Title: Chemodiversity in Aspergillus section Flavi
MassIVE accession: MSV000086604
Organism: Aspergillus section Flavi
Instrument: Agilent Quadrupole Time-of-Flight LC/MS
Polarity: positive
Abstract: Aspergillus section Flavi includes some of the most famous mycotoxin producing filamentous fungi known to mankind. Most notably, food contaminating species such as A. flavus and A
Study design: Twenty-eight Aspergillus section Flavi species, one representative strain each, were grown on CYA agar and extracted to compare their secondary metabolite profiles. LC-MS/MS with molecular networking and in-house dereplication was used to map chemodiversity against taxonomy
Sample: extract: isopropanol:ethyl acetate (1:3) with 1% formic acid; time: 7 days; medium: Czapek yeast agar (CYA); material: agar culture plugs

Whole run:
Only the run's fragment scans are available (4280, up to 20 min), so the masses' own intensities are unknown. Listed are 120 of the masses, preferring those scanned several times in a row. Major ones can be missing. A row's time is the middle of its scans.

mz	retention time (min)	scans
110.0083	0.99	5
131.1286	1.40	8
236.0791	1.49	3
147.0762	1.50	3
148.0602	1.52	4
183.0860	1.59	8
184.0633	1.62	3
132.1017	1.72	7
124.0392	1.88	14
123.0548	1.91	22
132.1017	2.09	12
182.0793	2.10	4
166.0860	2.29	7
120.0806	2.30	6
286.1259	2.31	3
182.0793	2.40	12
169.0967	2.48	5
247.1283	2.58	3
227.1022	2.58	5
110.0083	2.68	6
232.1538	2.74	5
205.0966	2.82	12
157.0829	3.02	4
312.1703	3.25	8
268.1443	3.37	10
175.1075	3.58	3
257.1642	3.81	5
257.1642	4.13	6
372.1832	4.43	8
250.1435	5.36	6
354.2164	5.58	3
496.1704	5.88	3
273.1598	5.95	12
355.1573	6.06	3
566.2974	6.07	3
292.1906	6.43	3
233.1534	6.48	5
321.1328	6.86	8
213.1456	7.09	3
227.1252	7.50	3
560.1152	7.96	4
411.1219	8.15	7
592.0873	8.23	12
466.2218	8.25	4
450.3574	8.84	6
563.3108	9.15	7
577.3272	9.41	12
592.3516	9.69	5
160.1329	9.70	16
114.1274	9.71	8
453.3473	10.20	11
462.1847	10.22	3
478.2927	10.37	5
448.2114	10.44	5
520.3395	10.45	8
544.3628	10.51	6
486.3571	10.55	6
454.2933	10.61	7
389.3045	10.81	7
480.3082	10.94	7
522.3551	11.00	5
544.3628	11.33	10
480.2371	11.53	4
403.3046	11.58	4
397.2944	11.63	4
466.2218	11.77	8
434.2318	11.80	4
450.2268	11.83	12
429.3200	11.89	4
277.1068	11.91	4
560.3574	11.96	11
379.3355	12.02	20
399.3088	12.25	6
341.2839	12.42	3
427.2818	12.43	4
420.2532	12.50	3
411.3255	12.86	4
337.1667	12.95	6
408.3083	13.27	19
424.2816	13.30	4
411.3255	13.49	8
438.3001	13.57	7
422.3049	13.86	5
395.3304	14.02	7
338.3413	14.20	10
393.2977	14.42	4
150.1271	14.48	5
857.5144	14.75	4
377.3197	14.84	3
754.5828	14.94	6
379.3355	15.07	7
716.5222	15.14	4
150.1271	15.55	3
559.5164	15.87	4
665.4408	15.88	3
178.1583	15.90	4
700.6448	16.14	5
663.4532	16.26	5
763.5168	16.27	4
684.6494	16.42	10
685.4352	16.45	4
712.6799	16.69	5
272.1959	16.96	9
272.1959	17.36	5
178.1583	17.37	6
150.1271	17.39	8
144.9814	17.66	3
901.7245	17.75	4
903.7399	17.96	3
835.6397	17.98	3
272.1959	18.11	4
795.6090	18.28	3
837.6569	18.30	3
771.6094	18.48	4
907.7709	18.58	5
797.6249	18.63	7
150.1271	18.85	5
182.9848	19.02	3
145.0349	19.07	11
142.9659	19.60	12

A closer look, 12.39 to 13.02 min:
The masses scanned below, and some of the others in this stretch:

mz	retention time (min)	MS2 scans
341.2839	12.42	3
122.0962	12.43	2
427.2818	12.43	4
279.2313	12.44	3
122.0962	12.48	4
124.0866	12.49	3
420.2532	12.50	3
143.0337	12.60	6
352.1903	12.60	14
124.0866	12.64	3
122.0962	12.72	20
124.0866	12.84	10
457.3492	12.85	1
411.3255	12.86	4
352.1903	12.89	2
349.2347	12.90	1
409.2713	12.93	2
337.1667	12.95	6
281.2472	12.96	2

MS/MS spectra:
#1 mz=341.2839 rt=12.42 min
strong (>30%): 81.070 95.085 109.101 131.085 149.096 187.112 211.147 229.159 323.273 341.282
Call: Ion formula probably C24H37O+.
Assigned peaks:
- 81.070 C6H9+
- 95.085 C7H11+
- 109.101 C8H13+
- 131.085 C10H11+
- 149.096 C10H13O+
- 211.147 C16H19+
- 229.159 C16H21O+
- 323.273 C24H35+
- 341.282 precursor

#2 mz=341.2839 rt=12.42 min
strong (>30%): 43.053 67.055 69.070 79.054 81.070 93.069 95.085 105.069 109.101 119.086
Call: Ion formula probably C24H37O+. This scan alone may not settle the call.
Assigned peaks:
- 43.053 C3H7+
- 67.055 C5H7+
- 69.070 C5H9+
- 79.054 C6H7+
- 81.070 C6H9+
- 93.069 C7H9+
- 95.085 C7H11+
- 105.069 C8H9+
- 109.101 C8H13+
- 119.086 C9H11+

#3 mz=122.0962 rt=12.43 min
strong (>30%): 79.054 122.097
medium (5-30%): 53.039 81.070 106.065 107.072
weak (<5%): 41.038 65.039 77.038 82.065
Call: Likely formula C8H11N ([M+H]+, ion C8H12N+). Likely class: Pyridines and derivatives.
Assigned peaks:
- 41.038 C3H5+
- 53.039 C4H5+
- 65.039 C5H5+
- 77.038 C6H5+
- 79.054 C6H7+
- 81.070 C6H9+
- 82.065 C5H8N+
- 106.065 C7H8N+
- 107.072 C7H9N+•
- 122.097 precursor
Chance of each structure for C8H11N [M+H]+:
- 2,4,6-Trimethylpyridine, Cc1cc(C)nc(C)c1 (0.48)
- 2,3,6-trimethylpyridine, Cc1ccc(C)c(C)n1 (0.06)
- something else (0.46)

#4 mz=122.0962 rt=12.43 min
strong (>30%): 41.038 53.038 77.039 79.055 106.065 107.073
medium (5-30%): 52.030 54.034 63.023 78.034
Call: Composition C8H12N+; not identified further. Likely class: Pyridines and derivatives.
Assigned peaks:
- 41.038 C3H5+
- 53.038 C4H5+
- 54.034 C3H4N+
- 63.023 C5H3+
- 77.039 C6H5+
- 78.034 C5H4N+
- 79.055 C6H7+
- 106.065 C7H8N+
- 107.073 C7H9N+•

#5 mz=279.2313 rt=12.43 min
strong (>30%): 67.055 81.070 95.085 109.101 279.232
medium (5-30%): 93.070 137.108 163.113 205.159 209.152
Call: Composition C18H31O2+; not identified further.
Assigned peaks:
- 67.055 C5H7+
- 81.070 C6H9+
- 93.070 C7H9+
- 95.085 C7H11+
- 109.101 C8H13+
- 205.159 C14H21O+
- 209.152 C13H21O2+
- 279.232 precursor

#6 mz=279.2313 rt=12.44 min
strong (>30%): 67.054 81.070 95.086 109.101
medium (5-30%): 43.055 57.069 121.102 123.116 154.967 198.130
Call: Composition C18H31O2+; not identified further. Likely class: Fatty Acyls.
Assigned peaks:
- 43.055 C3H7+
- 57.069 C4H9+
- 67.054 C5H7+
- 81.070 C6H9+
- 95.086 C7H11+
- 109.101 C8H13+

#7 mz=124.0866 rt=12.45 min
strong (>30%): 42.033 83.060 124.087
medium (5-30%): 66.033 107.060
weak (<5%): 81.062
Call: Composition C6H10N3+; not identified further.
Assigned peaks:
- 42.033 C2H4N+
- 66.033 C4H4N+
- 83.060 C4H7N2+
- 107.060 C6H7N2+
- 124.087 precursor

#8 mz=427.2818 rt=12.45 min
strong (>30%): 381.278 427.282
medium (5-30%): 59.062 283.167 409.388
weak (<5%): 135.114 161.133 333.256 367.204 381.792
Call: Formula candidates: C27H39O4+ 0.28.

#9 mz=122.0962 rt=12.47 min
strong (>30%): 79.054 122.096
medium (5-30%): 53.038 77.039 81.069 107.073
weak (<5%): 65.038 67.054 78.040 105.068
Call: Composition C8H12N+; not identified further. Likely class: Pyridines and derivatives.
Assigned peaks:
- 53.038 C4H5+
- 65.038 C5H5+
- 67.054 C5H7+
- 77.039 C6H5+
- 79.054 C6H7+
- 81.069 C6H9+
- 107.073 C7H9N+•
- 122.096 precursor

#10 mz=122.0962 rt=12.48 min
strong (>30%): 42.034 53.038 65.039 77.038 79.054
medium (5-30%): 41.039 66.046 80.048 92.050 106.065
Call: Composition C8H12N+; not identified further. Likely class: Pyridines and derivatives.
Assigned peaks:
- 41.039 C3H5+
- 42.034 C2H4N+
- 53.038 C4H5+
- 65.039 C5H5+
- 77.038 C6H5+
- 79.054 C6H7+
- 92.050 C6H6N+
- 106.065 C7H8N+

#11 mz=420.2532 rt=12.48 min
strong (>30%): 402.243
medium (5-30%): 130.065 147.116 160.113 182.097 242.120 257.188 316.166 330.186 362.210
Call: Likely formula C27H33NO3 ([M+H]+, ion C27H34NO3+).
Assigned peaks:
- 130.065 C9H8N+
- 147.116 C11H15+
- 160.113 C11H14N+
- 182.097 C13H12N+
- 362.210 C24H28NO2+
- 402.243 C27H32NO2+
Chance of each structure for C27H33NO3 [M+H]+:
- 13-Desoxypaxilline, CC(C)(O)C1OC2CCC3(C)C(CCC4Cc5c([nH]c6ccccc56)C43C)C2=CC1=O (0.16)
- CC(C)C1OC2CCC3(C)C(O)(CCC4Cc5c([nH]c6ccccc56)C43C)C2=CC1=O (in silico) (0.04)
- something else (0.80)

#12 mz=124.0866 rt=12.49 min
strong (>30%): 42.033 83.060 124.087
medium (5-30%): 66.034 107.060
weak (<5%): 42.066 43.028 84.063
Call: Composition C6H10N3+; not identified further.
Assigned peaks:
- 42.033 C2H4N+
- 66.034 C4H4N+
- 83.060 C4H7N2+
- 107.060 C6H7N2+
- 124.087 precursor

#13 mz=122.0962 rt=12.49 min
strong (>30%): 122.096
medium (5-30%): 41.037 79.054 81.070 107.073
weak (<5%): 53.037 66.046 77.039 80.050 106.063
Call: Composition C8H12N+; not identified further. Likely class: Pyridines and derivatives.
Assigned peaks:
- 77.039 C6H5+
- 79.054 C6H7+
- 80.050 C5H6N+
- 81.070 C6H9+
- 107.073 C7H9N+•
- 122.096 precursor

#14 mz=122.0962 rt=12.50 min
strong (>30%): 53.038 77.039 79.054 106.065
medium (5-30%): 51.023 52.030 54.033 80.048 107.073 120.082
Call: Composition C8H12N+; not identified further. Likely class: Pyridines and derivatives.
Assigned peaks:
- 51.023 C4H3+
- 53.038 C4H5+
- 54.033 C3H4N+
- 77.039 C6H5+
- 79.054 C6H7+
- 106.065 C7H8N+
- 107.073 C7H9N+•

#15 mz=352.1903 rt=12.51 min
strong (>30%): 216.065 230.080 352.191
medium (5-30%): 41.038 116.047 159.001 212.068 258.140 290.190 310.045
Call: Composition C22H26NO3+; not identified further.
Assigned peaks:
- 41.038 C3H5+
- 216.065 C12H10NO3+
- 230.080 C13H12NO3+
- 290.190 C21H24N+
- 352.191 precursor

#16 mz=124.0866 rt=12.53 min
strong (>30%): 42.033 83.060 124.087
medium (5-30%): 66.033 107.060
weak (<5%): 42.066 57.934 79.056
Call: Composition C6H10N3+; not identified further.
Assigned peaks:
- 42.033 C2H4N+
- 66.033 C4H4N+
- 83.060 C4H7N2+
- 107.060 C6H7N2+
- 124.087 precursor

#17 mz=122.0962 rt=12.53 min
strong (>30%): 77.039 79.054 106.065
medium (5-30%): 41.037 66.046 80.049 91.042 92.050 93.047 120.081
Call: Likely formula C8H11N ([M+H]+, ion C8H12N+).
Assigned peaks:
- 77.039 C6H5+
- 79.054 C6H7+
- 80.049 C5H6N+
- 92.050 C6H6N+
- 106.065 C7H8N+
Chance of each structure for C8H11N [M+H]+:
- 2,4,6-Trimethylpyridine, Cc1cc(C)nc(C)c1 (0.28)
- 2,3,6-trimethylpyridine, Cc1ccc(C)c(C)n1 (0.06)
- 2,3,5-Trimethylpyridine, Cc1cnc(C)c(C)c1 (0.04)
- something else (0.62)

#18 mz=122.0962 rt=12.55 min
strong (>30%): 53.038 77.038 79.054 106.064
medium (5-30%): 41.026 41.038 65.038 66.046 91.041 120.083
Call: Likely formula C8H11N ([M+H]+, ion C8H12N+). Likely class: Pyridines and derivatives.
Assigned peaks:
- 41.038 C3H5+
- 53.038 C4H5+
- 65.038 C5H5+
- 77.038 C6H5+
- 79.054 C6H7+
- 106.064 C7H8N+
Chance of each structure for C8H11N [M+H]+:
- 2,4,6-Trimethylpyridine, Cc1cc(C)nc(C)c1 (0.28)
- 2,3,6-trimethylpyridine, Cc1ccc(C)c(C)n1 (0.06)
- 2,3,5-Trimethylpyridine, Cc1cnc(C)c(C)c1 (0.04)
- something else (0.62)

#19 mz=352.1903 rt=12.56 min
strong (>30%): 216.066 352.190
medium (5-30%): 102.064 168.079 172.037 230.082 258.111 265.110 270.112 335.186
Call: Composition C22H26NO3+; not identified further.
Assigned peaks:
- 216.066 C12H10NO3+
- 230.082 C13H12NO3+
- 258.111 C15H16NO3+
- 270.112 C16H16NO3+
- 352.190 precursor

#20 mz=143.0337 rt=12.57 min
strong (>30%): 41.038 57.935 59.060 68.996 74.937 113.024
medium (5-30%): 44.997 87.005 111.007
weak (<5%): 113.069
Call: Composition C6H7O4+; not identified further.
Assigned peaks:
- 41.038 C3H5+
- 44.997 CHO2+
- 68.996 C3HO2+
- 111.007 C5H3O3+
- 113.024 C5H5O3+
Chance of each structure for C6H6O4 [M+H]+:
- [1,3]dioxolo[4,5-e][1,3]dioxepine, C1=C2OCOC2=COCO1 (0.11)
- 2-(1,3-dioxol-4-yl)-1,3-dioxole, C1=COC(C2=COCO2)O1 (0.06)
- [1,3]dioxino[5,4-d][1,3]dioxine, C1=C2OCOC=C2OCO1 (0.04)
- 5-Hydroxymaltol, Cc1occ(O)c(=O)c1O (0.03)
- something else (0.76)

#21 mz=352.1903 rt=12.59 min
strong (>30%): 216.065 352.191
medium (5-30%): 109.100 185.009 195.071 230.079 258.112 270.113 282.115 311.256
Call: Composition C22H26NO3+; not identified further.
Assigned peaks:
- 109.100 C8H13+
- 216.065 C12H10NO3+
- 258.112 C15H16NO3+
- 270.113 C16H16NO3+
- 352.191 precursor

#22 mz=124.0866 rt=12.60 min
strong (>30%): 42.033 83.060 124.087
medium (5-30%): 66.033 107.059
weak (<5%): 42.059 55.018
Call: Composition C6H10N3+; not identified further.
Assigned peaks:
- 42.033 C2H4N+
- 66.033 C4H4N+
- 83.060 C4H7N2+
- 107.059 C6H7N2+
- 124.087 precursor

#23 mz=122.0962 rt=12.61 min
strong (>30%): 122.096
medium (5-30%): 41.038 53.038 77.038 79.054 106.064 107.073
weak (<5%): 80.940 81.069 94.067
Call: Composition C8H12N+; not identified further. Likely class: Pyridines and derivatives.
Assigned peaks:
- 41.038 C3H5+
- 53.038 C4H5+
- 77.038 C6H5+
- 79.054 C6H7+
- 81.069 C6H9+
- 107.073 C7H9N+•
- 122.096 precursor

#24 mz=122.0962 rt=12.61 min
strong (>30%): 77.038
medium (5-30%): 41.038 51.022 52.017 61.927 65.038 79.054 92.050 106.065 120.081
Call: Likely formula C8H11N ([M+H]+, ion C8H12N+). Likely class: Pyridines and derivatives.
Assigned peaks:
- 41.038 C3H5+
- 51.022 C4H3+
- 52.017 C3H2N+
- 65.038 C5H5+
- 77.038 C6H5+
- 79.054 C6H7+
- 106.065 C7H8N+
Chance of each structure for C8H11N [M+H]+:
- 2,4,6-Trimethylpyridine, Cc1cc(C)nc(C)c1 (0.28)
- 2,3,6-trimethylpyridine, Cc1ccc(C)c(C)n1 (0.06)
- 2,3,5-Trimethylpyridine, Cc1cnc(C)c(C)c1 (0.04)
- something else (0.62)

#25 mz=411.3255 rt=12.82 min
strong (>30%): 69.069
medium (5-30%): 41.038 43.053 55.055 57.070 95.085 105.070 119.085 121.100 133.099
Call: Composition C28H43O2+; not identified further. Likely class: Steroids and steroid derivatives.
Assigned peaks:
- 41.038 C3H5+
- 55.055 C4H7+
- 57.070 C4H9+
- 69.069 C5H9+
- 95.085 C7H11+
- 105.070 C8H9+
- 119.085 C9H11+
- 121.100 C9H13+
Chance of each structure for C28H42O2 [M+H]+:
- CC(C)C(C)C=CC(C)C1CCC2C3=CC(=O)C4(O)CC=CCC4(C)C3CCC21C (0.11)
- cyathisterone, CC(C)C(C)C=CC(C)C1CCC2C3=CC(=O)C4CC(=O)CCC4(C)C3CCC21C (0.07)
- something else (0.82)

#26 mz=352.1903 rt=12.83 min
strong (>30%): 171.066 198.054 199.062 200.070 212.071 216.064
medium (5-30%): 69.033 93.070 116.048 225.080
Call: Ion formula probably C22H26NO3+.

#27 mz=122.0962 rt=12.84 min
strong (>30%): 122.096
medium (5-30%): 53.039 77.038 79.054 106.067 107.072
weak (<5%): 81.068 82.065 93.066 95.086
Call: Likely formula C8H11N ([M+H]+, ion C8H12N+). Likely class: Pyridines and derivatives. This scan alone may not settle the call.
Assigned peaks:
- 53.039 C4H5+
- 77.038 C6H5+
- 79.054 C6H7+
- 82.065 C5H8N+
- 95.086 C7H11+
- 107.072 C7H9N+•
- 122.096 precursor
Chance of each structure for C8H11N [M+H]+:
- 2,4,6-Trimethylpyridine, Cc1cc(C)nc(C)c1 (0.26)
- 2,3,6-trimethylpyridine, Cc1ccc(C)c(C)n1 (0.06)
- 2,3,5-Trimethylpyridine, Cc1cnc(C)c(C)c1 (0.04)
- something else (0.64)

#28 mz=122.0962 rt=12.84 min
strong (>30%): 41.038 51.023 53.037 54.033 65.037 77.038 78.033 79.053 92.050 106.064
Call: Composition C8H12N+; not identified further. This scan alone may not settle the call.
Assigned peaks:
- 41.038 C3H5+
- 51.023 C4H3+
- 54.033 C3H4N+
- 65.037 C5H5+
- 77.038 C6H5+
- 78.033 C5H4N+
- 79.053 C6H7+
- 92.050 C6H6N+
- 106.064 C7H8N+

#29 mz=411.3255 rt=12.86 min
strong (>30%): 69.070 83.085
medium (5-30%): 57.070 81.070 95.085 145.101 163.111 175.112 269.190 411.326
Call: Ion formula probably C28H43O2+.
Assigned peaks:
- 57.070 C4H9+
- 69.070 C5H9+
- 81.070 C6H9+
- 83.085 C6H11+
- 95.085 C7H11+
- 145.101 C11H13+
- 163.111 C11H15O+
- 175.112 C12H15O+
- 269.190 C19H25O+
- 411.326 precursor
Chance of each structure:
- 3beta-hydroxyergosta-8,14,24(28)-trien-7-one, C=C(CCC(C)C1CC=C2C3=C(CCC21C)C1(C)CCC(O)CC1CC3=O)C(C)C as [M+H]+ (0.15)
- C=C(CCC(C)C1CCC(C2=CC(O)C3CC(O)CCC3(C)C2=O)C1(C)CCO)C(C)C as [M+H-2H2O]+ (0.05)
- something else (0.80)

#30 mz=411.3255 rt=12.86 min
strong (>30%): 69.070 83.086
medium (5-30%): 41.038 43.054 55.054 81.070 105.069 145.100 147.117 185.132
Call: Ion formula probably C28H43O2+.
Assigned peaks:
- 41.038 C3H5+
- 43.054 C3H7+
- 55.054 C4H7+
- 69.070 C5H9+
- 81.070 C6H9+
- 83.086 C6H11+
- 105.069 C8H9+
- 145.100 C11H13+
- 147.117 C11H15+
- 185.132 C14H17+

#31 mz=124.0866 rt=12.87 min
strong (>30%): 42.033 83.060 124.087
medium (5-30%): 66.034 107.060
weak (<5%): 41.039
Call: Composition C6H10N3+; not identified further.
Assigned peaks:
- 42.033 C2H4N+
- 66.034 C4H4N+
- 83.060 C4H7N2+
- 107.060 C6H7N2+
- 124.087 precursor

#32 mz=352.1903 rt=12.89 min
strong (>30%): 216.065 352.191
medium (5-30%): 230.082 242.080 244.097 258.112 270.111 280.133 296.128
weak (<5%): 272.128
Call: Composition C22H26NO3+; not identified further.
Assigned peaks:
- 216.065 C12H10NO3+
- 242.080 C14H12NO3+
- 244.097 C14H14NO3+
- 258.112 C15H16NO3+
- 270.111 C16H16NO3+
- 272.128 C16H18NO3+
- 280.133 C18H18NO2+
- 296.128 C18H18NO3+
- 352.191 precursor

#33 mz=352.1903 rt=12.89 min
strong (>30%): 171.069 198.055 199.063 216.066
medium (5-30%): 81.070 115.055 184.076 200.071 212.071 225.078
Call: Ion formula probably C22H26NO3+.
Assigned peaks:
- 81.070 C6H9+
- 184.076 C12H10NO+
- 198.055 C12H8NO2+
- 199.063 C12H9NO2+•
- 200.071 C12H10NO2+
- 216.066 C12H10NO3+
- 225.078 C14H11NO2+•

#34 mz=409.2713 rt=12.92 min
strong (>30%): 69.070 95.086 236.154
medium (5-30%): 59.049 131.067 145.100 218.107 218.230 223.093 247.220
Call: Precursor loses C6H10O5 to 247.220. Fragments with one fitting formula: 145.100 C11H13+, 95.086 C7H11+, 69.070 C5H9+, 59.049 C3H7O+.

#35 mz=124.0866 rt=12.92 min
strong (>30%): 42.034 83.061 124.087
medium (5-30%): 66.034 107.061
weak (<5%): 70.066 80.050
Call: Composition C6H10N3+; not identified further.
Assigned peaks:
- 42.034 C2H4N+
- 66.034 C4H4N+
- 83.061 C4H7N2+
- 107.061 C6H7N2+
- 124.087 precursor

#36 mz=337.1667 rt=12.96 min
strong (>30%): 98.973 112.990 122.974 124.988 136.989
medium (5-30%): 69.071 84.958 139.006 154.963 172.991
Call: Unassigned.

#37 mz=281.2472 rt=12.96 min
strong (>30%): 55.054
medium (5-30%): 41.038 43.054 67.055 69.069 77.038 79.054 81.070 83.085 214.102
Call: A weak lead: FA 18:2, C18H32O2, [M+H]+.
Assigned peaks:
- 41.038 C3H5+
- 43.054 C3H7+
- 55.054 C4H7+
- 67.055 C5H7+
- 69.069 C5H9+
- 77.038 C6H5+
- 79.054 C6H7+
- 81.070 C6H9+
- 83.085 C6H11+

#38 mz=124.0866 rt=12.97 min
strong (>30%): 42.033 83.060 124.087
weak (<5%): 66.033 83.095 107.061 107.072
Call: Composition C6H10N3+; not identified further.
Assigned peaks:
- 42.033 C2H4N+
- 83.060 C4H7N2+
- 107.061 C6H7N2+
- 124.087 precursor

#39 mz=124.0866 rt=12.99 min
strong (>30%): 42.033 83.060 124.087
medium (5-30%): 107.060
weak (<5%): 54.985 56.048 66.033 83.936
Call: Composition C6H10N3+; not identified further.
Assigned peaks:
- 42.033 C2H4N+
- 83.060 C4H7N2+
- 107.060 C6H7N2+
- 124.087 precursor

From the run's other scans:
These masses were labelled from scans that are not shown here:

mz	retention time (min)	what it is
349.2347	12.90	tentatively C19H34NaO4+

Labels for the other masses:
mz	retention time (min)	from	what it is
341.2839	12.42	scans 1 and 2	tentatively C24H37O+
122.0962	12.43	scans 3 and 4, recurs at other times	probably C8H11N [M+H]+ (perhaps background, or a peak's tail)
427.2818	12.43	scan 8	not assigned
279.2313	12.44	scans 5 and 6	C18H31O2+
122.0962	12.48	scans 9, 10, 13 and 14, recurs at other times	C8H12N+ (perhaps background, or a peak's tail)
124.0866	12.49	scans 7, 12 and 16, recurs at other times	C6H10N3+ (perhaps background, or a peak's tail)
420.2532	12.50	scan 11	probably C27H33NO3 [M+H]+
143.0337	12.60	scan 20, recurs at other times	C6H7O4+ (perhaps background, or a peak's tail)
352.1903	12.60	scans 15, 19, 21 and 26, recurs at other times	C22H26NO3+ (perhaps background, or a peak's tail)
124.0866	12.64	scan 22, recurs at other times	C6H10N3+ (perhaps background, or a peak's tail)
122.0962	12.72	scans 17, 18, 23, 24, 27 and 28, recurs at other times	probably C8H11N [M+H]+ (perhaps background, or a peak's tail)
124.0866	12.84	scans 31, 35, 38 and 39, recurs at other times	C6H10N3+ (perhaps background, or a peak's tail)
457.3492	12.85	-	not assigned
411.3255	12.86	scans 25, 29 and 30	C28H43O2+
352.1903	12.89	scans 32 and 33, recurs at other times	C22H26NO3+ (perhaps background, or a peak's tail)
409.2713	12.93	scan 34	not assigned
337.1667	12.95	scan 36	not assigned
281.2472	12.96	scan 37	tentatively FA 18:2, C18H32O2 [M+H]+